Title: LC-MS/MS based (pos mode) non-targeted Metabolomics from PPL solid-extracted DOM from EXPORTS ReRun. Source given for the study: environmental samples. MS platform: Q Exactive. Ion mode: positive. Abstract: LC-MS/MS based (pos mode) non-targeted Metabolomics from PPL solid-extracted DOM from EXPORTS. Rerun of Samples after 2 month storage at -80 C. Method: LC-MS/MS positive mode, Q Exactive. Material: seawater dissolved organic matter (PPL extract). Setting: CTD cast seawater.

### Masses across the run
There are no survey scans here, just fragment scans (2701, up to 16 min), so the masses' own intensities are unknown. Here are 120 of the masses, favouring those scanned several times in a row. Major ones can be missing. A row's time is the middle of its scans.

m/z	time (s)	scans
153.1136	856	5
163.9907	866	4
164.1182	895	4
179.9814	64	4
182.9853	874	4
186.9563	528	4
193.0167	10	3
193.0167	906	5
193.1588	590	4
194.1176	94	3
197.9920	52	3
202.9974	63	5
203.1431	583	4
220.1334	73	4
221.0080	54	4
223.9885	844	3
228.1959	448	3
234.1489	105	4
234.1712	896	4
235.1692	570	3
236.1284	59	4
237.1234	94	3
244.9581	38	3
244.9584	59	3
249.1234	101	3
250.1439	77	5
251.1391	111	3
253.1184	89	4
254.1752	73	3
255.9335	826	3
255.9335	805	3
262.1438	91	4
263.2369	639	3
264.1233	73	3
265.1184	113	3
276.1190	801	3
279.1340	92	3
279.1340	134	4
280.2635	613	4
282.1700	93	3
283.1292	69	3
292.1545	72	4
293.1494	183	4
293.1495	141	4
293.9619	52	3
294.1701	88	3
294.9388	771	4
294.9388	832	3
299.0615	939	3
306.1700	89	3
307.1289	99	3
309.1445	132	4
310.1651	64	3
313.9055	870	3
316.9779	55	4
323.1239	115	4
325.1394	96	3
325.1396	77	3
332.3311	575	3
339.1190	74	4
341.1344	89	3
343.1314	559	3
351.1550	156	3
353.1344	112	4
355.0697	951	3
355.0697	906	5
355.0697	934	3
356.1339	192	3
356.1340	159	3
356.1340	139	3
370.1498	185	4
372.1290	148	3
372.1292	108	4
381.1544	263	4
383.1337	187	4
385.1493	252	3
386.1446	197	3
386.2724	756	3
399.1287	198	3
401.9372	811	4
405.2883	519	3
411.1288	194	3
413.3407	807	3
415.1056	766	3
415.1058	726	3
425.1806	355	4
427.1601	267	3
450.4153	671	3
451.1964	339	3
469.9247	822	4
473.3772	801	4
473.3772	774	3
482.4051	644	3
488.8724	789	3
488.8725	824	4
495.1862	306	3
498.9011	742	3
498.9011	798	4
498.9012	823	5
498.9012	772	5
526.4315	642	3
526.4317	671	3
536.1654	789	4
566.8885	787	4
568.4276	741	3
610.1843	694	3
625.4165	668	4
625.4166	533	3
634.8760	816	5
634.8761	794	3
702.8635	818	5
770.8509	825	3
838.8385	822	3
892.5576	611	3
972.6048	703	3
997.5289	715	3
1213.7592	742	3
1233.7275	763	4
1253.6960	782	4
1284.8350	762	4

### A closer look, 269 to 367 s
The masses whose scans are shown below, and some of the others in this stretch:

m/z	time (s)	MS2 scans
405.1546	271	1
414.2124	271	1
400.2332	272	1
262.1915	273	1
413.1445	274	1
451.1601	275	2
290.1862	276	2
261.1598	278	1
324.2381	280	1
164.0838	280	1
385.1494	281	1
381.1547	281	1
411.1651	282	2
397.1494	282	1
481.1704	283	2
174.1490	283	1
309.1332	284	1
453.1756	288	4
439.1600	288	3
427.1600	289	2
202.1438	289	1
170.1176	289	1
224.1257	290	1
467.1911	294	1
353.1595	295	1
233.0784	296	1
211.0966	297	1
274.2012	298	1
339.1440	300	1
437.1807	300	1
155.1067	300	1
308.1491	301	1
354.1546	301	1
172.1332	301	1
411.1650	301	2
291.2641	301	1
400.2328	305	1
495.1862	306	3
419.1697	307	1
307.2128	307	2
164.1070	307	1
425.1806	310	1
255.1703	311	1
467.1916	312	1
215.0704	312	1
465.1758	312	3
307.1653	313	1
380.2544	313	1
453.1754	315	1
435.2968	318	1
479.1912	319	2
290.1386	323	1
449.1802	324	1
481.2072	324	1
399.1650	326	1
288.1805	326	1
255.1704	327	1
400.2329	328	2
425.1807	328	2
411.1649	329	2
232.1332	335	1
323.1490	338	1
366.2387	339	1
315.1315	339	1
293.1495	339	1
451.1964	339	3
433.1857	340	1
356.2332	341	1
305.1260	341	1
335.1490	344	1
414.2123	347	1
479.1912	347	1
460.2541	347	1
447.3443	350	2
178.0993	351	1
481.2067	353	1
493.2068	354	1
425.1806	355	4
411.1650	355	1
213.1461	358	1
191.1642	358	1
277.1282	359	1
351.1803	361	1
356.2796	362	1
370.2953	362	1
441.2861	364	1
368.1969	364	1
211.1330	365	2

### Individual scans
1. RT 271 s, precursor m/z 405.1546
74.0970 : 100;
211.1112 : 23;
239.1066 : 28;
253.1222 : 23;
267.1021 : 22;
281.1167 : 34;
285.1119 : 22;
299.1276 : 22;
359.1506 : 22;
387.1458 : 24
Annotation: Ion C21H25O8+, likely [M+H]+ of C21H24O8; structure open. Confidence 0.83.
Peak formulas, by exact mass:
387.1458 C21H23O7+
359.1506 C20H23O6+
267.1021 C17H15O3+
253.1222 C17H17O2+
239.1066 C16H15O2+

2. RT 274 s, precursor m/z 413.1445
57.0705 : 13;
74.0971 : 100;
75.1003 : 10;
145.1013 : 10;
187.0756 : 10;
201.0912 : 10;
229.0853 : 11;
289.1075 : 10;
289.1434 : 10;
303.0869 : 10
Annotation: Ion formula C19H25O10+; adduct and structure open. A better scan would help confirm this. Much of the strong signal is not assigned to this ion.

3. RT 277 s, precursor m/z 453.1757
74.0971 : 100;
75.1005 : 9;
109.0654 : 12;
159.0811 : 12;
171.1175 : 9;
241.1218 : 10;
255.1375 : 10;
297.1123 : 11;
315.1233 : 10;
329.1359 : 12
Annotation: Ion formula probably C22H29O10+. This ion alone may not settle the call. Much of the strong signal is not assigned to this ion.

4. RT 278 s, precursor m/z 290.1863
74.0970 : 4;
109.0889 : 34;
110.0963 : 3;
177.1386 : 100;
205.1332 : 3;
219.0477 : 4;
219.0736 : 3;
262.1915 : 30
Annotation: Ion formula probably C16H24N3O2+. Confidence 0.81.
Peak formulas, by exact mass:
262.1915 C15H24N3O+
177.1386 C11H17N2+

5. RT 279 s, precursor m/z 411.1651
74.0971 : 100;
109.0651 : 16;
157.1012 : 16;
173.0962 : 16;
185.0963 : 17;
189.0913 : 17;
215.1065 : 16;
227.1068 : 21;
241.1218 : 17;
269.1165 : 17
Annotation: Ion C20H27O9+, likely [M+H]+ of C20H26O9; structure open. Confidence 0.94.
Peak formulas, by exact mass:
227.1068 C15H15O2+
215.1065 C14H15O2+
189.0913 C12H13O2+
185.0963 C13H13O+
173.0962 C12H13O+
157.1012 C12H13+
109.0651 C7H9O+

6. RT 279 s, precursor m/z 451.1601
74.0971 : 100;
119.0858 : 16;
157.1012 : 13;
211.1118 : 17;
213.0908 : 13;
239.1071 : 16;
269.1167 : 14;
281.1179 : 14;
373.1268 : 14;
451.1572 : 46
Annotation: Ion formula probably C22H27O10+.

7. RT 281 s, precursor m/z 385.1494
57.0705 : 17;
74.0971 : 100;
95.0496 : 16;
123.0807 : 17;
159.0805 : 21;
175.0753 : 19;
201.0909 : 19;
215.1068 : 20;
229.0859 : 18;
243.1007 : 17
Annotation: Ion C18H25O9+, likely [M+H]+ of C18H24O9; structure open. Confidence 0.83.
Peak formulas, by exact mass:
215.1068 C14H15O2+
201.0909 C13H13O2+
175.0753 C11H11O2+
159.0805 C11H11O+
123.0807 C8H11O+
95.0496 C6H7O+
57.0705 C4H9+

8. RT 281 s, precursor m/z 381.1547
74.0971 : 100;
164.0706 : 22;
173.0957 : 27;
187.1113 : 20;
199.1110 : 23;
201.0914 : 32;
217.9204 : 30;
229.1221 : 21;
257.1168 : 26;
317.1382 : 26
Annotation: Ion C19H25O8+, likely [M+H]+ of C19H24O8; structure open. Confidence 0.93.
Peak formulas, by exact mass:
229.1221 C15H17O2+
201.0914 C13H13O2+
173.0957 C12H13O+

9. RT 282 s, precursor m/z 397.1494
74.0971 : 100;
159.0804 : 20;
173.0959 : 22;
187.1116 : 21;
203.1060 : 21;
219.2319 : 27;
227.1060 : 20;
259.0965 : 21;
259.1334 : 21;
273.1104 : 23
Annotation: Ion formula C19H25O9+; adduct and structure open. A better scan would help confirm this.

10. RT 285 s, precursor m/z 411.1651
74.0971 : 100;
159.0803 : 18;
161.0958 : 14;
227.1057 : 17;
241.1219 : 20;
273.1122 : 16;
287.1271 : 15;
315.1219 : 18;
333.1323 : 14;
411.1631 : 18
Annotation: Ion C20H27O9+, likely [M+H]+ of C20H26O9; structure open.

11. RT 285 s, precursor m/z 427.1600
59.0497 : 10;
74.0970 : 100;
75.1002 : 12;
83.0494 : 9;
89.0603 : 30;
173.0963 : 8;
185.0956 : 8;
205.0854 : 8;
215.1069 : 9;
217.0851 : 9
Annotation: Ion formula probably C20H27O10+. This ion alone may not settle the call. Much of the strong signal is not assigned to this ion.

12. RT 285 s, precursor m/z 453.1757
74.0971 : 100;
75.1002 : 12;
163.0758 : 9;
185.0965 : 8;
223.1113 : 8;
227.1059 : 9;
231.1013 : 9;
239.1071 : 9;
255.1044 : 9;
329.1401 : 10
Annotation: Ion formula probably C22H29O10+. This ion alone may not settle the call. Much of the strong signal is not assigned to this ion.

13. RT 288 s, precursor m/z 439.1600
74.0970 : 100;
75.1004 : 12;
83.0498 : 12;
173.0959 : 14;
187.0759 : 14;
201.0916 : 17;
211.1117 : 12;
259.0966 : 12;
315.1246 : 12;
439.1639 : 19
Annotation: Ion formula probably C21H27O10+. Confidence 0.61.
Peak formulas, by exact mass:
439.1639 precursor
315.1246 C18H19O5+
259.0966 C15H15O4+
211.1117 C15H15O+
201.0916 C13H13O2+
187.0759 C12H11O2+
173.0959 C12H13O+
83.0498 C5H7O+

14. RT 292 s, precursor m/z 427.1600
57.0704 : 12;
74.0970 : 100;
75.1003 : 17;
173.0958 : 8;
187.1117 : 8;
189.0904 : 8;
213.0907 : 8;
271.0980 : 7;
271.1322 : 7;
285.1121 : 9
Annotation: Ion formula probably C20H27O10+. This ion alone may not settle the call. Much of the strong signal is not assigned to this ion.

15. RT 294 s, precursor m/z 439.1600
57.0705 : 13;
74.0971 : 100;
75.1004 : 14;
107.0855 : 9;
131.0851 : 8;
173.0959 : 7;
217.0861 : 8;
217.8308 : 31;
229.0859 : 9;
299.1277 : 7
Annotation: Ion formula probably C21H27O10+. A better scan would help confirm this. Much of the strong signal is not assigned to this ion.

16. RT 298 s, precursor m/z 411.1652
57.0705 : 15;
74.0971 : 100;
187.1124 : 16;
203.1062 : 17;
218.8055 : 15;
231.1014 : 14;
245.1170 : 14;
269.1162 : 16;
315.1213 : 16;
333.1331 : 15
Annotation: Ion C20H27O9+, likely [M+H]+ of C20H26O9; structure open.

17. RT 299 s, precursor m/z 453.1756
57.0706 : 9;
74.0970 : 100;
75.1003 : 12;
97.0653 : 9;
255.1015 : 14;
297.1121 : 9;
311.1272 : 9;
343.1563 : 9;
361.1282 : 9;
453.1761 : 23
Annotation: Fragments with one fitting formula: 97.0653 C6H9O+, 74.0970 C4H12N+.

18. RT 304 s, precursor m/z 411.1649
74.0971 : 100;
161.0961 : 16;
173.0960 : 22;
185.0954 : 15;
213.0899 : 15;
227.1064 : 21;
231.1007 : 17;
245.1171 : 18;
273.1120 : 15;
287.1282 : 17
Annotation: Ion C20H27O9+, likely [M+H]+ of C20H26O9; structure open. Confidence 0.96.
Peak formulas, by exact mass:
287.1282 C17H19O4+
245.1171 C15H17O3+
227.1064 C15H15O2+
173.0960 C12H13O+
161.0961 C11H13O+

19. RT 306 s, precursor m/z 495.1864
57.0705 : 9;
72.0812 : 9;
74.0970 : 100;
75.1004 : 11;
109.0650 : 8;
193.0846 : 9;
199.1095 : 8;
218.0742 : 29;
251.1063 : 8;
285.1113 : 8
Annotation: Fragments with one fitting formula: 109.0650 C7H9O+, 74.0970 C4H12N+, 72.0812 C4H10N+, 57.0705 C4H9+.

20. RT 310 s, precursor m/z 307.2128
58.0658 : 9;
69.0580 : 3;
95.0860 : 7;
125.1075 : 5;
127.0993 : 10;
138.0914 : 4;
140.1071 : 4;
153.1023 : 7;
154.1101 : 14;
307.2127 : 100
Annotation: The ion at 154.1101 would be the monomer if this is a proton-bound dimer. Fragments with one fitting formula: 153.1023 C8H13N2O+, 140.1071 C8H14NO+, 138.0914 C8H12NO+, 125.1075 C7H13N2+, 95.0860 C7H11+.

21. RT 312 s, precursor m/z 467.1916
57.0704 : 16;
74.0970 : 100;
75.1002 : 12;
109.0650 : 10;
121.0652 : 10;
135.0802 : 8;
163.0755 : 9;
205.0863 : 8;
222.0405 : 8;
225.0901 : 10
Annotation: Fragments with one fitting formula: 121.0652 C8H9O+, 109.0650 C7H9O+, 74.0970 C4H12N+, 57.0704 C4H9+.

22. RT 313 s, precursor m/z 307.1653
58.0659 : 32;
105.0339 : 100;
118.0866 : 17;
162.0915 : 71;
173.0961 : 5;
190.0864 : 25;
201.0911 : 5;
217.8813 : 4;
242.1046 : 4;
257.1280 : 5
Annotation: Ion C16H23N2O4+, likely [M+H]+ of C16H22N2O4; structure open. Confidence 0.78.
Peak formulas, by exact mass:
201.0911 C13H13O2+
190.0864 C11H12NO2+
173.0961 C12H13O+
162.0915 C10H12NO+
118.0866 C5H12NO2+
105.0339 C7H5O+
58.0659 C3H8N+

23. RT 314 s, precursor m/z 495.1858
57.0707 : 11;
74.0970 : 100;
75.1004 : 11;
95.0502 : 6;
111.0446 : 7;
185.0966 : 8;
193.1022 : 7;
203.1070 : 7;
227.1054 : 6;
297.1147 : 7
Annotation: Fragments with one fitting formula: 111.0446 C6H7O2+, 74.0970 C4H12N+.

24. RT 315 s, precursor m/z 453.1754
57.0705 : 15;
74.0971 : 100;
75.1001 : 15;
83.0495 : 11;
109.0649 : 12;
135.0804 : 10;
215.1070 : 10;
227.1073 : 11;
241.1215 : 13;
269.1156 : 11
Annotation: Ion formula probably C22H29O10+. This ion alone may not settle the call. Much of the strong signal is not assigned to this ion.

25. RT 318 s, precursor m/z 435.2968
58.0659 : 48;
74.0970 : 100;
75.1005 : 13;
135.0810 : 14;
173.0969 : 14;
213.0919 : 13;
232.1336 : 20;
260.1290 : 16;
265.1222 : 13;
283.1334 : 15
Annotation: Fragments with one fitting formula: 135.0810 C9H11O+, 74.0970 C4H12N+.

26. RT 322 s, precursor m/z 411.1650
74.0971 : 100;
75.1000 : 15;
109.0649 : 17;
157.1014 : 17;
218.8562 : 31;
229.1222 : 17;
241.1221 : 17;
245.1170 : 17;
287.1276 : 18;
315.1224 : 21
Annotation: Ion formula probably C20H27O9+. Confidence 0.59.
Peak formulas, by exact mass:
245.1170 C15H17O3+
241.1221 C16H17O2+
229.1222 C15H17O2+
157.1014 C12H13+
109.0649 C7H9O+

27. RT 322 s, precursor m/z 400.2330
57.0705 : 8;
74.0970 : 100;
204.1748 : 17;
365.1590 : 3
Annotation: Ion formula probably C20H34NO7+. This ion alone may not settle the call. Confidence 0.75.
Peak formulas, by exact mass:
204.1748 C14H22N+
74.0970 C4H12N+
57.0705 C4H9+

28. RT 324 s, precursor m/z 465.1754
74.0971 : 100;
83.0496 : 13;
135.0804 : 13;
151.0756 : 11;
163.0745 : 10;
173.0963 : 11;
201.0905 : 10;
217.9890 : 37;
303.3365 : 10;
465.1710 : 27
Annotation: Fragments with one fitting formula: 173.0963 C12H13O+, 83.0496 C5H7O+, 74.0971 C4H12N+.

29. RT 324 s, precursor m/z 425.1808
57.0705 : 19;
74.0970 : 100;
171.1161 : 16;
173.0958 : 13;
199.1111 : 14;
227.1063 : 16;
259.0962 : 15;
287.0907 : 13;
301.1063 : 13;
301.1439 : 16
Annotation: Ion formula probably C21H29O9+. A better scan would help confirm this.

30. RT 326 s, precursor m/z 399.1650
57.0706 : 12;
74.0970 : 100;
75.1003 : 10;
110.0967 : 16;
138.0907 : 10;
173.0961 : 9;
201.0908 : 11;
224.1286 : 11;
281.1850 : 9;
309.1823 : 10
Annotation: Ion formula probably C19H27O9+. This ion alone may not settle the call. Much of the strong signal is not assigned to this ion.

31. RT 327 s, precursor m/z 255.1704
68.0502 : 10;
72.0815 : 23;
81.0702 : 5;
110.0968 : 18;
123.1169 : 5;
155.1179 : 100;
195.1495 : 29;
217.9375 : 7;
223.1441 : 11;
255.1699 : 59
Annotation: Ion C13H23N2O3+, likely [M+H]+ of C13H22N2O3; structure open. Confidence 0.85.
Peak formulas, by exact mass:
255.1699 precursor
223.1441 C12H19N2O2+
195.1495 C11H19N2O+
155.1179 C8H15N2O+
123.1169 C9H15+
110.0968 C7H12N+
81.0702 C6H9+
72.0815 C4H10N+
68.0502 C4H6N+

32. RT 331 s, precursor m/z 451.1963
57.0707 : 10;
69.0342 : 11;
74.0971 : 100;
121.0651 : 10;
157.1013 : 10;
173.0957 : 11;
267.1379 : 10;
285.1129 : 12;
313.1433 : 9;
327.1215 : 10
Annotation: Ion formula probably C23H31O9+. A better scan would help confirm this. Much of the strong signal is not assigned to this ion.

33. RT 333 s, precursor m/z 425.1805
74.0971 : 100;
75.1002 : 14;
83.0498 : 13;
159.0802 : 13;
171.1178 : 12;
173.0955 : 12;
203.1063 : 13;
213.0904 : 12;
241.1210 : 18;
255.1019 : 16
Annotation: Ion formula probably C21H29O9+. A better scan would help confirm this.

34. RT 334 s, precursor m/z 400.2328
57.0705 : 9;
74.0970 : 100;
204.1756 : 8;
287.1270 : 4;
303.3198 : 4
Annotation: Fragments with one fitting formula: 74.0970 C4H12N+, 57.0705 C4H9+.

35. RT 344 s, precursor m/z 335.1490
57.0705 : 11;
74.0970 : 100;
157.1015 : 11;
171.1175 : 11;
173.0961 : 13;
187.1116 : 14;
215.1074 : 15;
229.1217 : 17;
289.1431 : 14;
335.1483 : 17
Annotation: Ion formula C18H23O6+; adduct and structure open.

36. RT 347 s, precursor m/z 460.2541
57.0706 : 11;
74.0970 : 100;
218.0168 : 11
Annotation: Ion formula probably C22H38NO9+. This ion alone may not settle the call. Confidence 0.71.
Peak formulas, by exact mass:
74.0970 C4H12N+
57.0706 C4H9+

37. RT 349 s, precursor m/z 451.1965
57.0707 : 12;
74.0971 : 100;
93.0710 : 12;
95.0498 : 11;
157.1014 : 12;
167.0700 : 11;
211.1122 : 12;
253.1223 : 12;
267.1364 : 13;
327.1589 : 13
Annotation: Ion formula probably C23H31O9+. This ion alone may not settle the call.

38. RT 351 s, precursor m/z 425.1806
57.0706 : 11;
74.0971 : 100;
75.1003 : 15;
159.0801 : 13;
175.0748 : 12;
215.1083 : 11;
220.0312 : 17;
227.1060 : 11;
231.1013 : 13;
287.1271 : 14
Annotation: Ion formula probably C21H29O9+.

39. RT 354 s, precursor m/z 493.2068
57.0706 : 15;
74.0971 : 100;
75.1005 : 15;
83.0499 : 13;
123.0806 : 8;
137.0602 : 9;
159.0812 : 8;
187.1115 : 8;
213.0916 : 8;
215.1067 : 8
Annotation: Fragments with one fitting formula: 137.0602 C8H9O2+, 123.0806 C8H11O+, 74.0971 C4H12N+.

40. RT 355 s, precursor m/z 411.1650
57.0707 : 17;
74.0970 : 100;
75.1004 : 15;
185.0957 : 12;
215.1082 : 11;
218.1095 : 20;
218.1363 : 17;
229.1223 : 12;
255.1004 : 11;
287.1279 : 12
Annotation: Ion C20H27O9+, likely [M+H]+ of C20H26O9; structure open. Confidence 0.93.
Peak formulas, by exact mass:
287.1279 C17H19O4+
229.1223 C15H17O2+
218.1095 C17H14+•
215.1082 C14H15O2+
185.0957 C13H13O+
57.0707 C4H9+

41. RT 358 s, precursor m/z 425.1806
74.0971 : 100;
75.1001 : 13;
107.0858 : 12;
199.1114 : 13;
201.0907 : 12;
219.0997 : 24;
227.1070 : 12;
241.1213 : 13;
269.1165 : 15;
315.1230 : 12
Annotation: Ion formula probably C21H29O9+.

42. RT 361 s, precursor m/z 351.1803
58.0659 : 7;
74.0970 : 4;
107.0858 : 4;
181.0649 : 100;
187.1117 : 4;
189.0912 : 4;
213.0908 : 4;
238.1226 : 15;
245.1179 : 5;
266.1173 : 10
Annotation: Ion formula probably C19H27O6+. Confidence 0.57.
Peak formulas, by exact mass:
245.1179 C15H17O3+
189.0912 C12H13O2+
187.1117 C13H15O+
181.0649 C13H9O+
107.0858 C8H11+

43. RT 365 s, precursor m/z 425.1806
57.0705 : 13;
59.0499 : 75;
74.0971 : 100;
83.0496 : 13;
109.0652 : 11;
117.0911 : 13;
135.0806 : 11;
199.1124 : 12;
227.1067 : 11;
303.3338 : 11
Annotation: Ion formula probably C21H29O9+. Confidence 0.63.
Peak formulas, by exact mass:
227.1067 C15H15O2+
199.1124 C14H15O+
135.0806 C9H11O+
117.0911 C6H13O2+
109.0652 C7H9O+
83.0496 C5H7O+
59.0499 C3H7O+
57.0705 C4H9+

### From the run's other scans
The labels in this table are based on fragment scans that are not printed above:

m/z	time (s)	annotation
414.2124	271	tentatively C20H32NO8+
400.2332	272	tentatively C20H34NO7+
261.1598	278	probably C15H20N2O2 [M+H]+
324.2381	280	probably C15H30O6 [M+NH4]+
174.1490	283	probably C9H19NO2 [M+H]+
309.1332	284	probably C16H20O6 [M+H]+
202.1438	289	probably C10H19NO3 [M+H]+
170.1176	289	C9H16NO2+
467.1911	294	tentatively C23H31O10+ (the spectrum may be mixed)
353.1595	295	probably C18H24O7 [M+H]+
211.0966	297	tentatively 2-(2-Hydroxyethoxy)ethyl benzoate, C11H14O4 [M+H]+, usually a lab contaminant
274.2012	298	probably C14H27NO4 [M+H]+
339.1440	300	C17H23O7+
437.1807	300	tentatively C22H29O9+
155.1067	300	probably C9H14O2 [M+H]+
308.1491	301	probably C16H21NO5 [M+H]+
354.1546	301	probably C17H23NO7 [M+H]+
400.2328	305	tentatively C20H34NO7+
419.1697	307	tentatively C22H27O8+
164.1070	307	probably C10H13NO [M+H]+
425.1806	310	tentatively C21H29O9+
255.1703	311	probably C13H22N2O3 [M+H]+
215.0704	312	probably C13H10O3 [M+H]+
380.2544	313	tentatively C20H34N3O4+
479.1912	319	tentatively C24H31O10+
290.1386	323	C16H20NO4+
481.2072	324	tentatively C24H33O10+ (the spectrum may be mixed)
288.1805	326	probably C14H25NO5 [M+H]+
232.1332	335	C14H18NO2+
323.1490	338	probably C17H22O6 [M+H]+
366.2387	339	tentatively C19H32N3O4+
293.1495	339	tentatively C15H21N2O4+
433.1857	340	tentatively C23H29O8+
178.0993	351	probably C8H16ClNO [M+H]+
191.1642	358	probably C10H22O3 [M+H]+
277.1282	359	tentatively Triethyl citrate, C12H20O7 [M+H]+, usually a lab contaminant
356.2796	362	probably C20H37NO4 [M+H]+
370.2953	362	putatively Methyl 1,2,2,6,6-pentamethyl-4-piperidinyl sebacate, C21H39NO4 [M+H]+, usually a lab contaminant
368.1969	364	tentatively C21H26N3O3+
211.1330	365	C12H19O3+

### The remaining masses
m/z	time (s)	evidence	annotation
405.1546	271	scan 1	probably C21H24O8 [M+H]+
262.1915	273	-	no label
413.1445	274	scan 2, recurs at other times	probably C19H25O10+ (the spectrum may be mixed) (perhaps background, or a peak's tail)
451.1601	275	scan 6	tentatively C22H27O10+
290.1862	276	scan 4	tentatively C16H24N3O2+
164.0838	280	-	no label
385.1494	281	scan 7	probably C18H24O9 [M+H]+
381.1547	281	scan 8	probably C19H24O8 [M+H]+
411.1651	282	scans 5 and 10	probably C20H26O9 [M+H]+
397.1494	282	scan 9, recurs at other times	probably C19H25O9+ (perhaps background, or a peak's tail)
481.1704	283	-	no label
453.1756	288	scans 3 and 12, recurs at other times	tentatively C22H29O10+ (the spectrum may be mixed) (perhaps background, or a peak's tail)
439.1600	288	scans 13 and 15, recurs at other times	tentatively C21H27O10+ (perhaps background, or a peak's tail)
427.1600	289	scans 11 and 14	tentatively C20H27O10+ (the spectrum may be mixed)
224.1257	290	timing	probably [M+Na]+ of the molecule that gives 202.1438 (C10H19NO3)
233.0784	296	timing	probably [M+Na]+ of the molecule that gives 211.0966 (tentatively 2-(2-Hydroxyethoxy)ethyl benzoate), usually a lab contaminant
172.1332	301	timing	probably [M+NH4]+ of the molecule that gives 155.1067 (C9H14O2)
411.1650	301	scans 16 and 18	probably C20H26O9 [M+H]+
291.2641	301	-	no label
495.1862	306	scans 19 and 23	no label
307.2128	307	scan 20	no label
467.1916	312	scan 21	no label
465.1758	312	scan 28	no label
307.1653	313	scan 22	probably C16H22N2O4 [M+H]+
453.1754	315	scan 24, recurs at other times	tentatively C22H29O10+ (the spectrum may be mixed) (perhaps background, or a peak's tail)
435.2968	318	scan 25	no label
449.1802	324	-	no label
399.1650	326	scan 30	tentatively C19H27O9+ (the spectrum may be mixed)
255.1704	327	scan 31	probably C13H22N2O3 [M+H]+
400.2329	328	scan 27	tentatively C20H34NO7+
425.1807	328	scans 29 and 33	tentatively C21H29O9+
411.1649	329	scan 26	tentatively C20H27O9+
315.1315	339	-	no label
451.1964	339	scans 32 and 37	tentatively C23H31O9+ (the spectrum may be mixed)
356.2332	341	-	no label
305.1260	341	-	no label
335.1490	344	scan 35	probably C18H23O6+
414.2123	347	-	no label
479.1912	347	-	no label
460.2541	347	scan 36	tentatively C22H38NO9+
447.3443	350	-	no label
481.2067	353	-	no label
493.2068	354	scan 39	no label
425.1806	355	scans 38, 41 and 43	tentatively C21H29O9+
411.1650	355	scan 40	probably C20H26O9 [M+H]+
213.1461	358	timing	probably [M+Na]+ of the molecule that gives 191.1642 (C10H22O3)
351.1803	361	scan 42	tentatively C19H27O6+
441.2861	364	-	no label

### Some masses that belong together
- At 289 s, 2 masses probably come from one molecule, C10H19NO3: 202.1438 [M+H]+ and 224.1257 [M+Na]+.
- At 297 s, 2 masses probably come from one molecule, tentatively 2-(2-Hydroxyethoxy)ethyl benzoate (C11H14O4), usually a lab contaminant: 211.0966 [M+H]+ and 233.0784 [M+Na]+.
- At 300 s, 2 masses probably come from one molecule, C9H14O2: 155.1067 [M+H]+ and 172.1332 [M+NH4]+.
- At 358 s, 2 masses probably come from one molecule, C10H22O3: 191.1642 [M+H]+ and 213.1461 [M+Na]+.